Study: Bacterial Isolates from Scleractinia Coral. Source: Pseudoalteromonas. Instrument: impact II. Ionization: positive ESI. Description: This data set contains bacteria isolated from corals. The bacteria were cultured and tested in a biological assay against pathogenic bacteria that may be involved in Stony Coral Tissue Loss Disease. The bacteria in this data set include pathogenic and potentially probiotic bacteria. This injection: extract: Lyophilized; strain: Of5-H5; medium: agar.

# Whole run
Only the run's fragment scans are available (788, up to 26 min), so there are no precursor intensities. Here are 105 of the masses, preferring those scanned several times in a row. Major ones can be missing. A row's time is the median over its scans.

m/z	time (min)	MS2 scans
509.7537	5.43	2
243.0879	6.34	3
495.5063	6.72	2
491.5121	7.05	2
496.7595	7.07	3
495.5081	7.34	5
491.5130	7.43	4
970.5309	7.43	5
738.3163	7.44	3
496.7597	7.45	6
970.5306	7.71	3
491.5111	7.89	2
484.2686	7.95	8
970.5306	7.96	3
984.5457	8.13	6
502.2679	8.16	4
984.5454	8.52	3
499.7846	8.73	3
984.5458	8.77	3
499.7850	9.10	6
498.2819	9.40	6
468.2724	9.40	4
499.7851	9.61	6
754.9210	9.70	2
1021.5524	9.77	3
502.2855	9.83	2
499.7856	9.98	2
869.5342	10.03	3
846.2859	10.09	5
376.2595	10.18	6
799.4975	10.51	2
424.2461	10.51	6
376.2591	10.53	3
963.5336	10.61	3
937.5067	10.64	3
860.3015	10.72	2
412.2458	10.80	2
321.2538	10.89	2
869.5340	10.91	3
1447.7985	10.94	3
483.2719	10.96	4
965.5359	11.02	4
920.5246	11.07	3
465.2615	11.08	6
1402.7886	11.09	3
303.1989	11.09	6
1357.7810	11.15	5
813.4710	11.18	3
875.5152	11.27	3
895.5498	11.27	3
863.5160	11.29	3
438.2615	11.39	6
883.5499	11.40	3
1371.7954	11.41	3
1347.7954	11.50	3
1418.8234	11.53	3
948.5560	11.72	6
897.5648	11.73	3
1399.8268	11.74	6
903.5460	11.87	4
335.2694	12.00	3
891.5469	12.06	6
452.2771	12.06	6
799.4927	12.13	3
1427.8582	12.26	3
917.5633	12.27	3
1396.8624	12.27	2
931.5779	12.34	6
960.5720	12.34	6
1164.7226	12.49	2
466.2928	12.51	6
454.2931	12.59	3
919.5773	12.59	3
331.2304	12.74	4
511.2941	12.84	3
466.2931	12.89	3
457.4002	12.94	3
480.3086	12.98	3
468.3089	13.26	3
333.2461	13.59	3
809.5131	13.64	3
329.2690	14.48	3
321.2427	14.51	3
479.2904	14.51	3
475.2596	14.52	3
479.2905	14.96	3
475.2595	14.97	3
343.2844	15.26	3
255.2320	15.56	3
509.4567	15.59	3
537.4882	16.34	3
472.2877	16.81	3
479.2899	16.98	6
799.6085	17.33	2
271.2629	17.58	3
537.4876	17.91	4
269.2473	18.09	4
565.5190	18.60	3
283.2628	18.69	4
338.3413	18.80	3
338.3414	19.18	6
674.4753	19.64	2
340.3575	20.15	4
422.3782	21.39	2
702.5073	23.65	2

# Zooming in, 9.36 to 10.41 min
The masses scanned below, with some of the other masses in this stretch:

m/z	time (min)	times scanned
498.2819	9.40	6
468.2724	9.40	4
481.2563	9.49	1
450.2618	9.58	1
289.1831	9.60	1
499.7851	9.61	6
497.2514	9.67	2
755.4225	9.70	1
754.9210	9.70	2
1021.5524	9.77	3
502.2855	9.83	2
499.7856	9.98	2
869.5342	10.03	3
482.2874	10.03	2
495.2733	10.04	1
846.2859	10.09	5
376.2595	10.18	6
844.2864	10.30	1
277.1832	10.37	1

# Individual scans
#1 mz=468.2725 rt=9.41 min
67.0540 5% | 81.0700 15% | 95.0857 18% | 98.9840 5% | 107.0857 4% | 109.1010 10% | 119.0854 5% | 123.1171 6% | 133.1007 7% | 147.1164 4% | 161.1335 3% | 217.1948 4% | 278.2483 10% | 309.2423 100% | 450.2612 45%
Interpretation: Tentatively the lipid LPE 16:1;O (C21H42NO8P, [M+H]+). (p = 0.61).
Assigned peaks: 67.0540 C5H7+; 81.0700 C6H9+; 95.0857 C7H11+; 98.9840 H4O4P+; 107.0857 C8H11+; 109.1010 C8H13+; 119.0854 C9H11+; 123.1171 C9H15+; 133.1007 C10H13+; 147.1164 C11H15+; 217.1948 C16H25+; 278.2483 C18H32NO+; 309.2423 C19H33O3+; 450.2612 C21H41NO7P+ loss of H2O

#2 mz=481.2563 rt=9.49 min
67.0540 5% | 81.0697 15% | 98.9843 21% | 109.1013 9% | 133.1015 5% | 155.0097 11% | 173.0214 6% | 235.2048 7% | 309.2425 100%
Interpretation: Likely the lipid LPG 16:2 (C22H41O9P, [M+H]+). (p = 0.86).
Assigned peaks: 67.0540 C5H7+; 81.0697 C6H9+; 98.9843 H4O4P+; 109.1013 C8H13+; 133.1015 C10H13+; 155.0097 C3H8O5P+; 173.0214 C3H10O6P+; 235.2048 C16H27O+; 309.2425 C19H33O3+

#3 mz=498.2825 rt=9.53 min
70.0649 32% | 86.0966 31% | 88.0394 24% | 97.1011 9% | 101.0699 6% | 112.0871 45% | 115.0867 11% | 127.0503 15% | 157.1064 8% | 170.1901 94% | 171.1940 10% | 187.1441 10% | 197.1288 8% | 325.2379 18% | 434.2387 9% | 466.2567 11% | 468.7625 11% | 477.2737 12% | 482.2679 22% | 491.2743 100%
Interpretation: Composition C22H45NO9P+; not identified further. Another ion of the same compound would help confirm this.

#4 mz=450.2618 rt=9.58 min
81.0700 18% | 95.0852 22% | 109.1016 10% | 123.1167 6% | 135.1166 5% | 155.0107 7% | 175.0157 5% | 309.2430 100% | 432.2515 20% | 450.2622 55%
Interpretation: LPE 16:2, C21H40NO7P, [M+H]+; lysophosphatidylethanolamine by its class-specific fragments. Double-bond position and branching are not determined.
Assigned peaks: 81.0700 C6H9+; 95.0852 C7H11+; 109.1016 C8H13+; 123.1167 C9H15+; 135.1166 C10H15+; 155.0107 C3H8O5P+; 175.0157 C6H8O4P+; 309.2430 C19H33O3+; 432.2515 C21H39NO6P+ loss of H2O; 450.2622 precursor

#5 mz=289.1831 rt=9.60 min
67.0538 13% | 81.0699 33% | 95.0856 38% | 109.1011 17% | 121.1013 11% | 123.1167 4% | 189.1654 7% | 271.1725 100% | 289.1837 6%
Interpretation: C15H29O3S+; most likely C15H28O3S as [M+H]+. No structure assigned. (p = 0.81).
Assigned peaks: 67.0538 C5H7+; 81.0699 C6H9+; 95.0856 C7H11+; 109.1011 C8H13+; 121.1013 C9H13+; 123.1167 C9H15+; 271.1725 C15H27O2S+ loss of H2O; 289.1837 precursor

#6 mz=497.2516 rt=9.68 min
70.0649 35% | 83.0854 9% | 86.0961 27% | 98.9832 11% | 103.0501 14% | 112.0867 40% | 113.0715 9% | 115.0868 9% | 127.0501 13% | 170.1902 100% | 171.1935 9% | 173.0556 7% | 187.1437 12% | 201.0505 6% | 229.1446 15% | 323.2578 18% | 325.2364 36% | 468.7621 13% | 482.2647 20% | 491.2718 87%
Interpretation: Fragments with one fitting formula: 173.0556 C6H9N2O4+, 170.1902 C11H24N+, 127.0501 C5H7N2O2+, 115.0868 C5H11N2O+, 113.0715 C5H9N2O+, 112.0867 C5H10N3+, 103.0501 C3H7N2O2+, 86.0961 C5H12N+, 83.0854 C6H11+, 70.0649 C4H8N+. Often a marker: 86.0961 (leucine or isoleucine immonium), 70.0649 (proline immonium); isomers are possible.

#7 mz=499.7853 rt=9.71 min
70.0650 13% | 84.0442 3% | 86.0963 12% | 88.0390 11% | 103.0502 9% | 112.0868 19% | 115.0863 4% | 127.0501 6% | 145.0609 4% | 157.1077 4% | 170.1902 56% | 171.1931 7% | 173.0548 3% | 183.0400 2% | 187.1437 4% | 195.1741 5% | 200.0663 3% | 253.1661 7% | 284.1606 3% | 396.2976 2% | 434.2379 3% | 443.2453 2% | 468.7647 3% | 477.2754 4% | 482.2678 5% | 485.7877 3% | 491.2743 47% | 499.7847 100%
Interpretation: Fragments with one fitting formula: 173.0548 C6H9N2O4+, 170.1902 C11H24N+, 157.1077 C6H13N4O+, 127.0501 C5H7N2O2+, 115.0863 C5H11N2O+, 103.0502 C3H7N2O2+, 88.0390 C3H6NO2+, 86.0963 C5H12N+, 84.0442 C4H6NO+, 70.0650 C4H8N+. Often a marker: 86.0963 (leucine or isoleucine immonium), 70.0650 (proline immonium); isomers are possible.

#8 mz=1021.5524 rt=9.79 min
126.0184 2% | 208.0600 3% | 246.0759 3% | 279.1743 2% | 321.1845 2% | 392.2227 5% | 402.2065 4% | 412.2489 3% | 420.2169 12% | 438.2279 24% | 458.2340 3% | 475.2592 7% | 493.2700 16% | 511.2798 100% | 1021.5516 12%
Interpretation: Composition C58H77N4O12+; not identified further. (p = 0.96).
Assigned peaks: 392.2227 C25H30NO3+; 438.2279 C26H32NO5+; 511.2798 C29H39N2O6+; 1021.5516 precursor

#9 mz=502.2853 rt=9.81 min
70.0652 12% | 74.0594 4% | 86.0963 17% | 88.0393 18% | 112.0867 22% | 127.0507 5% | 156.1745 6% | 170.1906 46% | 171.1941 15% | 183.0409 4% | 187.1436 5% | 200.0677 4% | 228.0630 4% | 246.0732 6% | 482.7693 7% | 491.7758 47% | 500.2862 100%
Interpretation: Fragments with one fitting formula: 170.1906 C11H24N+, 156.1745 C10H22N+, 88.0393 C3H6NO2+, 86.0963 C5H12N+, 70.0652 C4H8N+. Often a marker: 86.0963 (leucine or isoleucine immonium); isomers are possible.

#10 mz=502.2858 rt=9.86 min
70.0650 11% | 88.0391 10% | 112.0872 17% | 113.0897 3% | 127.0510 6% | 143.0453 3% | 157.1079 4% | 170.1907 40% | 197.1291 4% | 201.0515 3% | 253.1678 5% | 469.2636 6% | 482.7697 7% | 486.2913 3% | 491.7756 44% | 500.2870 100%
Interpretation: Fragments with one fitting formula: 170.1907 C11H24N+, 88.0391 C3H6NO2+, 70.0650 C4H8N+.

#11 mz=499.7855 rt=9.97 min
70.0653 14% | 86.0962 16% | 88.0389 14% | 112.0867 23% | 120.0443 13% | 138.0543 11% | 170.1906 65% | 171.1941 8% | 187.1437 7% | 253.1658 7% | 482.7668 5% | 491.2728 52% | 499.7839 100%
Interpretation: Fragments with one fitting formula: 170.1906 C11H24N+, 88.0389 C3H6NO2+, 86.0962 C5H12N+, 70.0653 C4H8N+. Often a marker: 86.0962 (leucine or isoleucine immonium), 70.0653 (proline immonium); isomers are possible.

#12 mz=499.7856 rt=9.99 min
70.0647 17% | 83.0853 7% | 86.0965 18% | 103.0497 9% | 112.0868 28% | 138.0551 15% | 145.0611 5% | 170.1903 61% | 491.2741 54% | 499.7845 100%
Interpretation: Fragments with one fitting formula: 170.1903 C11H24N+, 103.0497 C3H7N2O2+, 86.0965 C5H12N+, 83.0853 C6H11+, 70.0647 C4H8N+. Often a marker: 86.0965 (leucine or isoleucine immonium), 70.0647 (proline immonium); isomers are possible.

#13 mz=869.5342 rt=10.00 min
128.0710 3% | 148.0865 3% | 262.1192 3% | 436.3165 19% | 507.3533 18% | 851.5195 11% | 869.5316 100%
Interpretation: Fragments with one fitting formula: 148.0865 C8H10N3+, 128.0710 C6H10NO2+.

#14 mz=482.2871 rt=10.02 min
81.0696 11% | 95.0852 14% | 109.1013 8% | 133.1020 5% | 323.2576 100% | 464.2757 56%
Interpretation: Tentatively the lipid LPE 17:1;O (C22H44NO8P, [M+H]+). (p = 0.71).
Assigned peaks: 81.0696 C6H9+; 95.0852 C7H11+; 109.1013 C8H13+; 133.1020 C10H13+; 323.2576 C20H35O3+; 464.2757 C22H43NO7P+ loss of H2O

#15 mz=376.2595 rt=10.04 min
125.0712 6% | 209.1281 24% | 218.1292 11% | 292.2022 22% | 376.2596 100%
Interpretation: Tentatively CC(C)(C)C(=O)Nc1cc(NC(=O)C(C)(C)C)cc(NC(=O)C(C)(C)C)c1 (C21H33N3O3, [M+H]+). (p = 0.69).
Assigned peaks: 125.0712 C6H9N2O+; 209.1281 C11H17N2O2+; 218.1292 C12H16N3O+; 292.2022 C16H26N3O2+ loss of C5H8O; 376.2596 precursor
Possible structures for C21H33N3O3 [M+H]+ (probability): CC(C)(C)C(=O)Nc1cc(NC(=O)C(C)(C)C)cc(NC(=O)C(C)(C)C)c1, p=0.69; none of these, p=0.31

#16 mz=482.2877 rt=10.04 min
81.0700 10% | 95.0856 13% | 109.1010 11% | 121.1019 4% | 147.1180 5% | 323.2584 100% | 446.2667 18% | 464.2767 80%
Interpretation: Tentatively the lipid LPE 17:1;O (C22H44NO8P, [M+H]+). (p = 0.71).
Assigned peaks: 81.0700 C6H9+; 95.0856 C7H11+; 109.1010 C8H13+; 121.1019 C9H13+; 323.2584 C20H35O3+; 446.2667 C22H41NO6P+ loss of 2 H2O; 464.2767 C22H43NO7P+ loss of H2O

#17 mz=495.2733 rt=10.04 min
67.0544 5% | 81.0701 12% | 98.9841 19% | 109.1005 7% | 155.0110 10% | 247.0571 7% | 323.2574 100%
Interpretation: Tentatively the lipid LPG 17:2 (C23H43O9P, [M+H]+). (p = 0.60).
Assigned peaks: 67.0544 C5H7+; 81.0701 C6H9+; 98.9841 H4O4P+; 109.1005 C8H13+; 155.0110 C3H8O5P+; 247.0571 C6H16O8P+; 323.2574 C20H35O3+

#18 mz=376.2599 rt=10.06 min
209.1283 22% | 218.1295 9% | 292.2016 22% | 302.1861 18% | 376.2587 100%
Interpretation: C21H34N3O3+; most likely C21H33N3O3 as [M+H]+. No structure assigned. (p = 0.84).
Assigned peaks: 209.1283 C11H17N2O2+; 218.1295 C12H16N3O+; 292.2016 C16H26N3O2+ loss of C5H8O; 302.1861 C17H24N3O2+ loss of C4H10O; 376.2587 precursor
Possible structures for C21H33N3O3 [M+H]+ (probability): CC(C)(C)C(=O)Nc1cc(NC(=O)C(C)(C)C)cc(NC(=O)C(C)(C)C)c1, p=0.45; N-[3,5-bis(2-methylbutanoylamino)phenyl]-2-methylbutanamide, CCC(C)C(=O)Nc1cc(NC(=O)C(C)CC)cc(NC(=O)C(C)CC)c1, p=0.07; CC(C)(C)C(=O)Nc1ccc(NC(=O)C(C)(C)C)c(NC(=O)C(C)(C)C)c1, p=0.04; N-[3,5-bis(3-methylbutanoylamino)phenyl]-3-methylbutanamide, CC(C)CC(=O)Nc1cc(NC(=O)CC(C)C)cc(NC(=O)CC(C)C)c1, p=0.04; none of these, p=0.40

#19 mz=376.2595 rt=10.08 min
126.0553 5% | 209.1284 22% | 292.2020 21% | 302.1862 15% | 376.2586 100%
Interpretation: C21H34N3O3+; most likely C21H33N3O3 as [M+H]+. No structure assigned. (p = 0.85).
Assigned peaks: 126.0553 C6H8NO2+; 209.1284 C11H17N2O2+; 292.2020 C16H26N3O2+ loss of C5H8O; 302.1862 C17H24N3O2+ loss of C4H10O; 376.2586 precursor
Possible structures for C21H33N3O3 [M+H]+ (probability): CC(C)(C)C(=O)Nc1cc(NC(=O)C(C)(C)C)cc(NC(=O)C(C)(C)C)c1, p=0.45; N-[3,5-bis(2-methylbutanoylamino)phenyl]-2-methylbutanamide, CCC(C)C(=O)Nc1cc(NC(=O)C(C)CC)cc(NC(=O)C(C)CC)c1, p=0.07; CC(C)(C)C(=O)Nc1ccc(NC(=O)C(C)(C)C)c(NC(=O)C(C)(C)C)c1, p=0.04; N-[3,5-bis(3-methylbutanoylamino)phenyl]-3-methylbutanamide, CC(C)CC(=O)Nc1cc(NC(=O)CC(C)C)cc(NC(=O)CC(C)C)c1, p=0.04; none of these, p=0.40

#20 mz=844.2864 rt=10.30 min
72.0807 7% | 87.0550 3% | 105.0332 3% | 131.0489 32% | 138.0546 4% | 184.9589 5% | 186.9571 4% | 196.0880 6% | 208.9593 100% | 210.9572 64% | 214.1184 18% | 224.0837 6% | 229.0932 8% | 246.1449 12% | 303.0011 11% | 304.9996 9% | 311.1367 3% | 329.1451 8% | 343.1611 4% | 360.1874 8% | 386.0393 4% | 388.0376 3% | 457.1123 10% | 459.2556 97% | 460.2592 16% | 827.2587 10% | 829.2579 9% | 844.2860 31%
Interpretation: Tentatively Philipimycin, CCC(C)C1NC(=O)C(CC(N)=O)NC(=O)C(CC(N)=O)NC(=O)C(C(C)C)NC(=O)C(NC(=O)C=CC=CC=CC=Cc2ccc(O)c(Br)c2)C(C)OC1=O or a related isomer (C38H50BrN7O10, [M+H]+). (p = 0.51).
Assigned peaks: 72.0807 C4H10N+; 131.0489 C9H7O+; 184.9589 C7H6BrO+; 208.9593 C9H6BrO+; 214.1184 C9H16N3O3+; 827.2587 C38H48BrN6O10+ loss of NH3; 844.2860 precursor
Possible structures for C38H50BrN7O10 [M+H]+ (probability): Philipimycin, CCC(C)C1NC(=O)C(CC(N)=O)NC(=O)C(CC(N)=O)NC(=O)C(C(C)C)NC(=O)C(NC(=O)C=CC=CC=CC=Cc2ccc(O)c(Br)c2)C(C)OC1=O, p=0.14; Bromoalterochromide A', CC(C)CC1NC(=O)C(CC(N)=O)NC(=O)C(CC(N)=O)NC(=O)C(C(C)C)NC(=O)C(NC(=O)C=CC=CC=CC=Cc2ccc(O)c(Br)c2)C(C)OC1=O, p=0.11; none of these, p=0.75

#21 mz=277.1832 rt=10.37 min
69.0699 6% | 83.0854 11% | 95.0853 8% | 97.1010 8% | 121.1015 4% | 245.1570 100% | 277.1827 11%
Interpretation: Neutral losses: CH4O to 245.1570. Formula candidates: C14H29O3S+, score 0.73. Top candidate: [M+H]+ of C14H28O3S. Under C14H29O3S+: assigned ions: 245.1570 C13H25O2S+, 121.1015 C9H13+, 97.1010 C7H13+, 95.0853 C7H11+, 83.0854 C6H11+, 69.0699 C5H9+.

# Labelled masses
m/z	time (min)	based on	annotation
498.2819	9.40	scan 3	probably C22H45NO9P+
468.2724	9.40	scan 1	tentatively LPE 16:1;O, C21H42NO8P [M+H]+
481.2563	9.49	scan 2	likely LPG 16:2, C22H41O9P [M+H]+
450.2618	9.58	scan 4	LPE 16:2, C21H40NO7P [M+H]+
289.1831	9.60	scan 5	probably C15H28O3S [M+H]+
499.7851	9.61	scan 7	unknown
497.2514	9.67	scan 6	unknown
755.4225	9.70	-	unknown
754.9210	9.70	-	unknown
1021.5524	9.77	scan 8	C58H77N4O12+
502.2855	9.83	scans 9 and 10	unknown
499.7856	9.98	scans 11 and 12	unknown
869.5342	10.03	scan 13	unknown
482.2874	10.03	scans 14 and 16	tentatively LPE 17:1;O, C22H44NO8P [M+H]+
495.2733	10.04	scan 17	tentatively LPG 17:2, C23H43O9P [M+H]+
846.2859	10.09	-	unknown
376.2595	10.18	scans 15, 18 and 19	tentatively CC(C)(C)C(=O)Nc1cc(NC(=O)C(C)(C)C)cc(NC(=O)C(C)(C)C)c1, C21H33N3O3 [M+H]+, usually a lab contaminant
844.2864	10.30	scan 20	tentatively Philipimycin or an isomer, C38H50BrN7O10 [M+H]+
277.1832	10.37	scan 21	unknown